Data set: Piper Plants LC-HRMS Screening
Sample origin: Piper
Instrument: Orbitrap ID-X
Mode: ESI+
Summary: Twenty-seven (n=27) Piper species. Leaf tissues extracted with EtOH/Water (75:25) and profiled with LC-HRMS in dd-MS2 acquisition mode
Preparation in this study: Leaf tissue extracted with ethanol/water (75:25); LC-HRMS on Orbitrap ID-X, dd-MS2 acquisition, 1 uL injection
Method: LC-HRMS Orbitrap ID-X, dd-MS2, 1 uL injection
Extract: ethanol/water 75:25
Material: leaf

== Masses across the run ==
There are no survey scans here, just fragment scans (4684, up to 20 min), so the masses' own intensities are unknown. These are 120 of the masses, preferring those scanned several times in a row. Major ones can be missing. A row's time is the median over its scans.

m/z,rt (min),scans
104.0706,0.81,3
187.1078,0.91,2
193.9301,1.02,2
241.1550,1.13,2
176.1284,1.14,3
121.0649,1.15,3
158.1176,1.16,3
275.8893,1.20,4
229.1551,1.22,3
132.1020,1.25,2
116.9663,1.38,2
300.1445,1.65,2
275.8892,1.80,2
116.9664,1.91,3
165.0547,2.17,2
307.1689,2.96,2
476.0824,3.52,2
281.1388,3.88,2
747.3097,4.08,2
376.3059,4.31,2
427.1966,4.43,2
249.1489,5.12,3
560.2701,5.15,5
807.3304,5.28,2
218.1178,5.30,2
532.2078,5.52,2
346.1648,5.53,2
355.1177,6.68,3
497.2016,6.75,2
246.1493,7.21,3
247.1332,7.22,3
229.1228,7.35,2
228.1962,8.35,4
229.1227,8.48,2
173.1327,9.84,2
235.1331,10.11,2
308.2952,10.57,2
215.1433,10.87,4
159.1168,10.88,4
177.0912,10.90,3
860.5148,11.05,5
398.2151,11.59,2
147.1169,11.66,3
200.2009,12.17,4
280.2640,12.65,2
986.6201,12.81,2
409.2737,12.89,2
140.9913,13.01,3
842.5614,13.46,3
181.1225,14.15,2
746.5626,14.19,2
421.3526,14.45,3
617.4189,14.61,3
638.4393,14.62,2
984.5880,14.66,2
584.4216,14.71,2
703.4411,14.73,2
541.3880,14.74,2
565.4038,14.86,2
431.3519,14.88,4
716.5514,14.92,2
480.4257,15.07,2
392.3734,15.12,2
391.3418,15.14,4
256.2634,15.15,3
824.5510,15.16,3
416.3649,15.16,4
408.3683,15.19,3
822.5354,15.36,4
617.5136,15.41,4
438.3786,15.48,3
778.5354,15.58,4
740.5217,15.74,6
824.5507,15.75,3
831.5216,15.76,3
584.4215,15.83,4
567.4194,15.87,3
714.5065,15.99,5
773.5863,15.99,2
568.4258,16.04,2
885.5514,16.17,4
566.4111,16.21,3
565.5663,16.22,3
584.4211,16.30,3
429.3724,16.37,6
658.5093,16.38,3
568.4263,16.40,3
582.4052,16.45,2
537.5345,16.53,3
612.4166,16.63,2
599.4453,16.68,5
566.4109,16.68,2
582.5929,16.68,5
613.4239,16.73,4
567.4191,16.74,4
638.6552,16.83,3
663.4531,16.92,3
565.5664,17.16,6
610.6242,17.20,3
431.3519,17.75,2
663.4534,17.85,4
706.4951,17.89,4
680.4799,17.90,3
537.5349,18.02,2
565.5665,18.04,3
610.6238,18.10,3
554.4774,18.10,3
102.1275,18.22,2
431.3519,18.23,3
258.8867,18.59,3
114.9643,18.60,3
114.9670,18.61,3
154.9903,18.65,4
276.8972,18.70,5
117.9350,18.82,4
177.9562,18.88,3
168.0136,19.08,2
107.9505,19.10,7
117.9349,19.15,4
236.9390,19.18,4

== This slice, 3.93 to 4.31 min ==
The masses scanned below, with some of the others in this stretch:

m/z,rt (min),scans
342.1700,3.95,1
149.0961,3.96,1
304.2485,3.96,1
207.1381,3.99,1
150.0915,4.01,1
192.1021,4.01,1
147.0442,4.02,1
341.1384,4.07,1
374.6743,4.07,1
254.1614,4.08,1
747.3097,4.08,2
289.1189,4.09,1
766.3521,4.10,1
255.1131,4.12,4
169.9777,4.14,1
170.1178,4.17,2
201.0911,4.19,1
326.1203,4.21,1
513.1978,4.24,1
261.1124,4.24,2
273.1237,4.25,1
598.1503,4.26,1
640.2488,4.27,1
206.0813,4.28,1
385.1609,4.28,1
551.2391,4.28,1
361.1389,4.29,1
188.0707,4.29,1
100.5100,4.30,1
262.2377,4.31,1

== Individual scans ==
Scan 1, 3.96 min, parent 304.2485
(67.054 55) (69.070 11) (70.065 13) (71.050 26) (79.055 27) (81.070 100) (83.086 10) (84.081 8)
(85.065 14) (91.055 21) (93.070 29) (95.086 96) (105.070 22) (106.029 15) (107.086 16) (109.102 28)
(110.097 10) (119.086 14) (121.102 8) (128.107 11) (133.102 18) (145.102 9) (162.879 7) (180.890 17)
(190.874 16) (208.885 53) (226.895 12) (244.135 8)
Tentative composition C16H34NO4+.
Assigned peaks: 145.102 C11H13+; 133.102 C10H13+; 128.107 C7H14NO+; 121.102 C9H13+; 119.086 C9H11+; 110.097 C7H12N+; 109.102 C8H13+; 107.086 C8H11+; 105.070 C8H9+; 95.086 C7H11+; 93.070 C7H9+; 91.055 C7H7+; 85.065 C5H9O+; 84.081 C5H10N+; 83.086 C6H11+; 81.070 C6H9+; 79.055 C6H7+; 71.050 C4H7O+; 70.065 C4H8N+; 69.070 C5H9+; 67.054 C5H7+

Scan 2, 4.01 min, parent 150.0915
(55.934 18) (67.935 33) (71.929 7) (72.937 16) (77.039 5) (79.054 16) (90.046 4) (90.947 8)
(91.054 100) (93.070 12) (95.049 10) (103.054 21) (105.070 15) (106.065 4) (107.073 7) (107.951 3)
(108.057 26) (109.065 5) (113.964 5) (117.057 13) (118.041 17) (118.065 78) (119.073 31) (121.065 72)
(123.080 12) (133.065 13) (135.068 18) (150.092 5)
Ion formula C9H12NO+; adduct and structure open.
Assigned peaks: 150.092 C9H12NO+ precursor; 135.068 C8H9NO+•; 133.065 C9H9O+; 123.080 C8H11O+; 121.065 C8H9O+; 119.073 C8H9N+•; 118.065 C8H8N+; 118.041 C8H6O+•; 117.057 C8H7N+•; 109.065 C7H9O+; 108.057 C7H8O+•; 106.065 C7H8N+; 105.070 C8H9+; 103.054 C8H7+; 95.049 C6H7O+; 93.070 C7H9+; 91.054 C7H7+; 79.054 C6H7+; 77.039 C6H5+

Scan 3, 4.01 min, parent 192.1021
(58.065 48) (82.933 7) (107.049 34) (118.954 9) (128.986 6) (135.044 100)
Ion formula C11H14NO2+; adduct and structure open.
Assigned peaks: 135.044 C8H7O2+; 107.049 C7H7O+; 58.065 C3H8N+

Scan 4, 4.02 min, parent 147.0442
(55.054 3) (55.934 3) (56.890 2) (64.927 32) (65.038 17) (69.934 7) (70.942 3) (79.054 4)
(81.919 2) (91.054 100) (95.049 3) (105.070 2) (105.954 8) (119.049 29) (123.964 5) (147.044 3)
Ion formula C9H7O2+; adduct and structure open.
Assigned peaks: 147.044 C9H7O2+ precursor; 119.049 C8H7O+; 91.054 C7H7+; 65.038 C5H5+

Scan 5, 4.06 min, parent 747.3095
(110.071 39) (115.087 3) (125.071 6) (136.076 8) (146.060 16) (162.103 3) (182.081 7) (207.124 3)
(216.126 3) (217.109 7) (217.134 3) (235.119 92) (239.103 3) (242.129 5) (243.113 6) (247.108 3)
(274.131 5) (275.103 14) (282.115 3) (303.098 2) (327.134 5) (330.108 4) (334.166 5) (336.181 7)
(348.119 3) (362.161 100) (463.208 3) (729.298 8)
C36H43N8O10+; most likely C36H42N8O10 as [M+H]+. No structure assigned.
Assigned peaks: 729.298 C36H41N8O9+; 334.166 C19H20N5O+; 243.113 C14H15N2O2+; 242.129 C14H16N3O+; 235.119 C11H15N4O2+; 217.109 C11H13N4O+; 182.081 C9H12NO3+; 146.060 C9H8NO+; 136.076 C8H10NO+; 125.071 C6H9N2O+; 110.071 C5H8N3+

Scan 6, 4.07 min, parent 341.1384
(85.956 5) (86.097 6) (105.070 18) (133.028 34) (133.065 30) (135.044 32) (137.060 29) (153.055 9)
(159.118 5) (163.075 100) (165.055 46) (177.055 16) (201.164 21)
Ion formula C20H21O5+; adduct and structure open.
Assigned peaks: 177.055 C10H9O3+; 165.055 C9H9O3+; 163.075 C10H11O2+; 153.055 C8H9O3+; 137.060 C8H9O2+; 135.044 C8H7O2+; 133.065 C9H9O+; 133.028 C8H5O2+; 105.070 C8H9+

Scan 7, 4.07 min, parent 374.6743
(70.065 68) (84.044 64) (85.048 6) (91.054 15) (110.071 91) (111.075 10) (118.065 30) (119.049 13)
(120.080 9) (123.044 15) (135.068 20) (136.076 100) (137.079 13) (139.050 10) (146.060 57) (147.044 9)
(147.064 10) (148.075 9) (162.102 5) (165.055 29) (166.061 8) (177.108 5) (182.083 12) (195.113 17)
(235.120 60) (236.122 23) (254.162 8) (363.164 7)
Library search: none. No formula scored well. Fragments with one fitting formula: 162.102 C9H12N3+, 139.050 C6H7N2O2+, 136.076 C8H10NO+, 123.044 C7H7O2+, 120.080 C8H10N+, 118.065 C8H8N+, 110.071 C5H8N3+, 91.054 C7H7+, 84.044 C4H6NO+, 70.065 C4H8N+.

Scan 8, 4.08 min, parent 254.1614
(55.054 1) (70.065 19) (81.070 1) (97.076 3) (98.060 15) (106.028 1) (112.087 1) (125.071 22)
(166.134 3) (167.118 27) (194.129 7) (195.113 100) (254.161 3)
C11H20N5O2+; most likely C11H19N5O2 as [M+H]+. No structure assigned. Likely class: Carboxylic acids and derivatives.
Assigned peaks: 254.161 C11H20N5O2+ precursor; 195.113 C10H15N2O2+; 194.129 C10H16N3O+; 167.118 C9H15N2O+; 125.071 C6H9N2O+; 98.060 C5H8NO+; 70.065 C4H8N+
Chance of each structure for C11H19N5O2 [M+H]+: Verpacamide A, NC(N)=NCCCC1NC(=O)C2CCCN2C1=O: 35%; something else: 65%

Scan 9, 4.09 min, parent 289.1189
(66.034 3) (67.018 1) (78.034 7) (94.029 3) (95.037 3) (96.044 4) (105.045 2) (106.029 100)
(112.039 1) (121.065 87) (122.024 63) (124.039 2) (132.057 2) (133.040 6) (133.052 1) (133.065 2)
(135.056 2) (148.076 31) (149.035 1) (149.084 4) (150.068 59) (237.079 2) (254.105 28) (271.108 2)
Tentative composition C15H17N2O4+.
Assigned peaks: 254.105 C15H14N2O2+•; 150.068 C9H10O2+•; 148.076 C9H10NO+; 133.040 C7H5N2O+; 122.024 C6H4NO2+; 121.065 C8H9O+; 106.029 C6H4NO+; 78.034 C5H4N+

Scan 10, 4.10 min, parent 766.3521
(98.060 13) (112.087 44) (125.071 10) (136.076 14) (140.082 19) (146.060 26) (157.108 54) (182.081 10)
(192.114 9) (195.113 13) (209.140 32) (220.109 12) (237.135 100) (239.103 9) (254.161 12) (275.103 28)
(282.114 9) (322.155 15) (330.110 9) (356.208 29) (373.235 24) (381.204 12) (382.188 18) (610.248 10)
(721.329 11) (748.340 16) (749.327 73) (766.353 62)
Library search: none. No formula scored well. Neutral losses: H2O to 748.340, CH3NO to 721.329. Fragments with one fitting formula: 157.108 C6H13N4O+, 140.082 C6H10N3O+, 136.076 C8H10NO+, 125.071 C6H9N2O+, 112.087 C5H10N3+, 98.060 C5H8NO+.

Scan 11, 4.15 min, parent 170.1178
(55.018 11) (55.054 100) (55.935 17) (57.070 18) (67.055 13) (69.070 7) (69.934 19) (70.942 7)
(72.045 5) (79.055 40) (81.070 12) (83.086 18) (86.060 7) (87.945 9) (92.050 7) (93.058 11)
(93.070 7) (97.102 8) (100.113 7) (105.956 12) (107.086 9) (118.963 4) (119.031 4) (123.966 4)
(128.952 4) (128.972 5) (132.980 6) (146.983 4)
C9H16NO2+; most likely C9H15NO2 as [M+H]+. No structure assigned.
Assigned peaks: 107.086 C8H11+; 100.113 C6H14N+; 97.102 C7H13+; 93.070 C7H9+; 93.058 C6H7N+•; 92.050 C6H6N+; 86.060 C4H8NO+; 83.086 C6H11+; 81.070 C6H9+; 79.055 C6H7+; 72.045 C3H6NO+; 69.070 C5H9+; 67.055 C5H7+; 57.070 C4H9+; 55.054 C4H7+; 55.018 C3H3O+

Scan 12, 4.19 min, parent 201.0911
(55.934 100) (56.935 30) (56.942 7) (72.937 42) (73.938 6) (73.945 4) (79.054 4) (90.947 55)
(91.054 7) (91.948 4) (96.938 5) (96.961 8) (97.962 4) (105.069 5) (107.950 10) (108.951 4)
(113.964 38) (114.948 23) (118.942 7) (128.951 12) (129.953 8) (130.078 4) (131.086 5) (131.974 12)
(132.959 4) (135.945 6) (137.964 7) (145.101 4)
Tentative composition C13H13O2+. Another ion of the same compound would help confirm this. Some main peaks are unassigned, so the spectrum may be mixed.

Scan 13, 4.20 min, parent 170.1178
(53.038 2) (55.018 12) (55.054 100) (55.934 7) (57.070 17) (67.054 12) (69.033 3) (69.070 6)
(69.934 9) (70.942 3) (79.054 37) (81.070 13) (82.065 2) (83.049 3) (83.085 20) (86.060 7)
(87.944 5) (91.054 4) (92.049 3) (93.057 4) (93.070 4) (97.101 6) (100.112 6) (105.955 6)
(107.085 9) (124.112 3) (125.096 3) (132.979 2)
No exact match. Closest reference: Azelaic acid, O=C(O)CCCCCCCC(=O)O ([M+H-H2O]+ 171.1016), shifted by -0.9840 (+HN -O). 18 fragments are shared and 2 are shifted. That gives C9H16NO2+. The formula is firmer than the structure.
Assigned peaks: 125.096 C8H13O+; 124.112 C8H14N+; 107.085 C8H11+; 100.112 C6H14N+; 97.101 C7H13+; 93.070 C7H9+; 91.054 C7H7+; 86.060 C4H8NO+; 83.085 C6H11+; 83.049 C5H7O+; 82.065 C5H8N+; 81.070 C6H9+; 79.054 C6H7+; 69.070 C5H9+; 69.033 C4H5O+; 67.054 C5H7+; 55.054 C4H7+; 55.018 C3H3O+; 53.038 C4H5+

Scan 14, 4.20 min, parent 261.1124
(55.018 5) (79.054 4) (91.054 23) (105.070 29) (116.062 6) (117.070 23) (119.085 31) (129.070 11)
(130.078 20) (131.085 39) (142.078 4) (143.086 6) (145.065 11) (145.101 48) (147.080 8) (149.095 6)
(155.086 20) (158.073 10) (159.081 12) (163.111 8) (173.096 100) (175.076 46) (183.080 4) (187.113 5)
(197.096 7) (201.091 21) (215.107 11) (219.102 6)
C15H17O4+; most likely C15H16O4 as [M+H]+. No structure assigned.
Assigned peaks: 215.107 C14H15O2+; 201.091 C13H13O2+; 197.096 C14H13O+; 183.080 C13H11O+; 175.076 C11H11O2+; 173.096 C12H13O+; 163.111 C11H15O+; 159.081 C11H11O+; 158.073 C11H10O+•; 155.086 C12H11+; 149.095 C10H13O+; 147.080 C10H11O+; 145.101 C11H13+; 145.065 C10H9O+; 143.086 C11H11+; 131.085 C10H11+; 130.078 C10H10+•; 129.070 C10H9+; 119.085 C9H11+; 117.070 C9H9+; 105.070 C8H9+; 91.054 C7H7+; 55.018 C3H3O+

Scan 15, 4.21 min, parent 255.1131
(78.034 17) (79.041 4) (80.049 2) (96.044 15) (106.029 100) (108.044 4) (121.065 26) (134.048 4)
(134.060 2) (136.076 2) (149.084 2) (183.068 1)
Ion formula C15H15N2O2+; adduct and structure open.
Assigned peaks: 121.065 C8H9O+; 106.029 C6H4NO+; 96.044 C5H6NO+; 78.034 C5H4N+

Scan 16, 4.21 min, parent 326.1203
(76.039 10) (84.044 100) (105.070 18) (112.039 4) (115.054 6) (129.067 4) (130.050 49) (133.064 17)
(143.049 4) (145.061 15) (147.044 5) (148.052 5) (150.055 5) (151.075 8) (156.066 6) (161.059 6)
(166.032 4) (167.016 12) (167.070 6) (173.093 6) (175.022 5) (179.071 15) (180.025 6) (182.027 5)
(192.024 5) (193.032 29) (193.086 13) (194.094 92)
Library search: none. Ranked ion formulas (unconfirmed): C13H21NNaO7+, score 0.08. Fragments with one fitting formula: 167.070 C9H11O3+, 156.066 C7H10NO3+, 151.075 C9H11O2+, 145.061 C5H9N2O3+, 130.050 C5H8NO3+, 115.054 C9H7+, 105.070 C8H9+, 84.044 C4H6NO+, 76.039 C2H6NO2+.

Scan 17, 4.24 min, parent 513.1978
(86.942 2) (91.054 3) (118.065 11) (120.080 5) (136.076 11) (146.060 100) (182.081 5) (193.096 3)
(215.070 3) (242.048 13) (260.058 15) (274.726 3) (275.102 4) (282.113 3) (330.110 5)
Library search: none. Ranked ion formulas (unconfirmed): C25H29N4O8+, score 0.12. Fragments with one fitting formula: 136.076 C8H10NO+, 118.065 C8H8N+.

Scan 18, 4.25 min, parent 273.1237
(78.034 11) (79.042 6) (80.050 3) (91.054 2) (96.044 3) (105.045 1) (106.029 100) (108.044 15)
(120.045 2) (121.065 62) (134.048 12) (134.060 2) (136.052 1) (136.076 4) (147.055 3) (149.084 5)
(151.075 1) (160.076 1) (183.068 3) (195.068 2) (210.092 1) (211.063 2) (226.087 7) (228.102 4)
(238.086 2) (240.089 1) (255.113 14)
Ion formula C15H17N2O3+; adduct and structure open. Likely class: Pyridines and derivatives.
Assigned peaks: 255.113 C15H15N2O2+; 228.102 C14H14NO2+; 226.087 C14H12NO2+; 134.048 C7H6N2O+•; 121.065 C8H9O+; 108.044 C6H6NO+; 106.029 C6H4NO+; 78.034 C5H4N+

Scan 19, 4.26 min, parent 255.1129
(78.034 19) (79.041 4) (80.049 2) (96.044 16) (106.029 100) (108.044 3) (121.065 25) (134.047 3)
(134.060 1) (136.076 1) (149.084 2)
Ion formula C15H15N2O2+; adduct and structure open.
Assigned peaks: 121.065 C8H9O+; 106.029 C6H4NO+; 96.044 C5H6NO+; 78.034 C5H4N+

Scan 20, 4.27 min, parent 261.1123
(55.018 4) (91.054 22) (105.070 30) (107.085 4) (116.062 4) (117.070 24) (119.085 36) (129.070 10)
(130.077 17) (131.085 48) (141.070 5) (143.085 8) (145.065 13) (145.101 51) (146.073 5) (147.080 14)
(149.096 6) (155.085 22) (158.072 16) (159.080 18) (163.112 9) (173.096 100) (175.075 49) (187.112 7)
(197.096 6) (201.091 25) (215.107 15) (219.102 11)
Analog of 5a,9-dimethyl-3-methylidene-3a,4,6,7,8,9b-hexahydrobenzo[g][1]benzofuran-2,5-dione (C=C1C(=O)OC2C3=C(C)CCCC3(C)C(=O)CC12); mass difference +13.9793, +O -H2. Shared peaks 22, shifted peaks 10. Formula C15H16O4, [M+H]+. The link is tentative.
Assigned peaks: 219.102 C13H15O3+; 215.107 C14H15O2+; 201.091 C13H13O2+; 197.096 C14H13O+; 187.112 C13H15O+; 173.096 C12H13O+; 159.080 C11H11O+; 158.072 C11H10O+•; 155.085 C12H11+; 147.080 C10H11O+; 145.101 C11H13+; 145.065 C10H9O+; 143.085 C11H11+; 141.070 C11H9+; 131.085 C10H11+; 130.077 C10H10+•; 129.070 C10H9+; 119.085 C9H11+; 117.070 C9H9+; 105.070 C8H9+; 91.054 C7H7+

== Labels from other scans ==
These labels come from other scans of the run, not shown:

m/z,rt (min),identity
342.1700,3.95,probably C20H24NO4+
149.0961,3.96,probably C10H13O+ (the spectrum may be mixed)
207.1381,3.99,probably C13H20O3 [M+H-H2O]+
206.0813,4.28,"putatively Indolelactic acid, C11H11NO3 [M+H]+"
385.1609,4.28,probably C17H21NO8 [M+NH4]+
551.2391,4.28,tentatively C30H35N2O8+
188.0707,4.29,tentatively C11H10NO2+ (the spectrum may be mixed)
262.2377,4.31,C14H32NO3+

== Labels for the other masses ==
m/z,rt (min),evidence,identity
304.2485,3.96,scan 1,tentatively C16H34NO4+
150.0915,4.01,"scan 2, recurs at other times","C9H12NO+ (perhaps background, or a peak's tail)"
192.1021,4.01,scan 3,C11H14NO2+
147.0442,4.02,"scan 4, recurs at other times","C9H7O2+ (perhaps background, or a peak's tail)"
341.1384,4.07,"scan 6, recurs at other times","C20H21O5+ (perhaps background, or a peak's tail)"
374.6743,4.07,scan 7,not assigned
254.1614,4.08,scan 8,probably C11H19N5O2 [M+H]+
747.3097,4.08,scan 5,probably C36H42N8O10 [M+H]+
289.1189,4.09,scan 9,tentatively C15H17N2O4+
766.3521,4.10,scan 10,not assigned
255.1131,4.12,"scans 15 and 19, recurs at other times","C15H15N2O2+ (perhaps background, or a peak's tail)"
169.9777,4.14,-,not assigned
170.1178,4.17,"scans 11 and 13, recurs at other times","probably C9H15NO2 [M+H]+ (perhaps background, or a peak's tail)"
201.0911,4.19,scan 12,tentatively C13H13O2+ (the spectrum may be mixed)
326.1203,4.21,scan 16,not assigned
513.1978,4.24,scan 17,not assigned
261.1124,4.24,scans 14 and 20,probably C15H16O4 [M+H]+
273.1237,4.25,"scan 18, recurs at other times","C15H17N2O3+ (perhaps background, or a peak's tail)"
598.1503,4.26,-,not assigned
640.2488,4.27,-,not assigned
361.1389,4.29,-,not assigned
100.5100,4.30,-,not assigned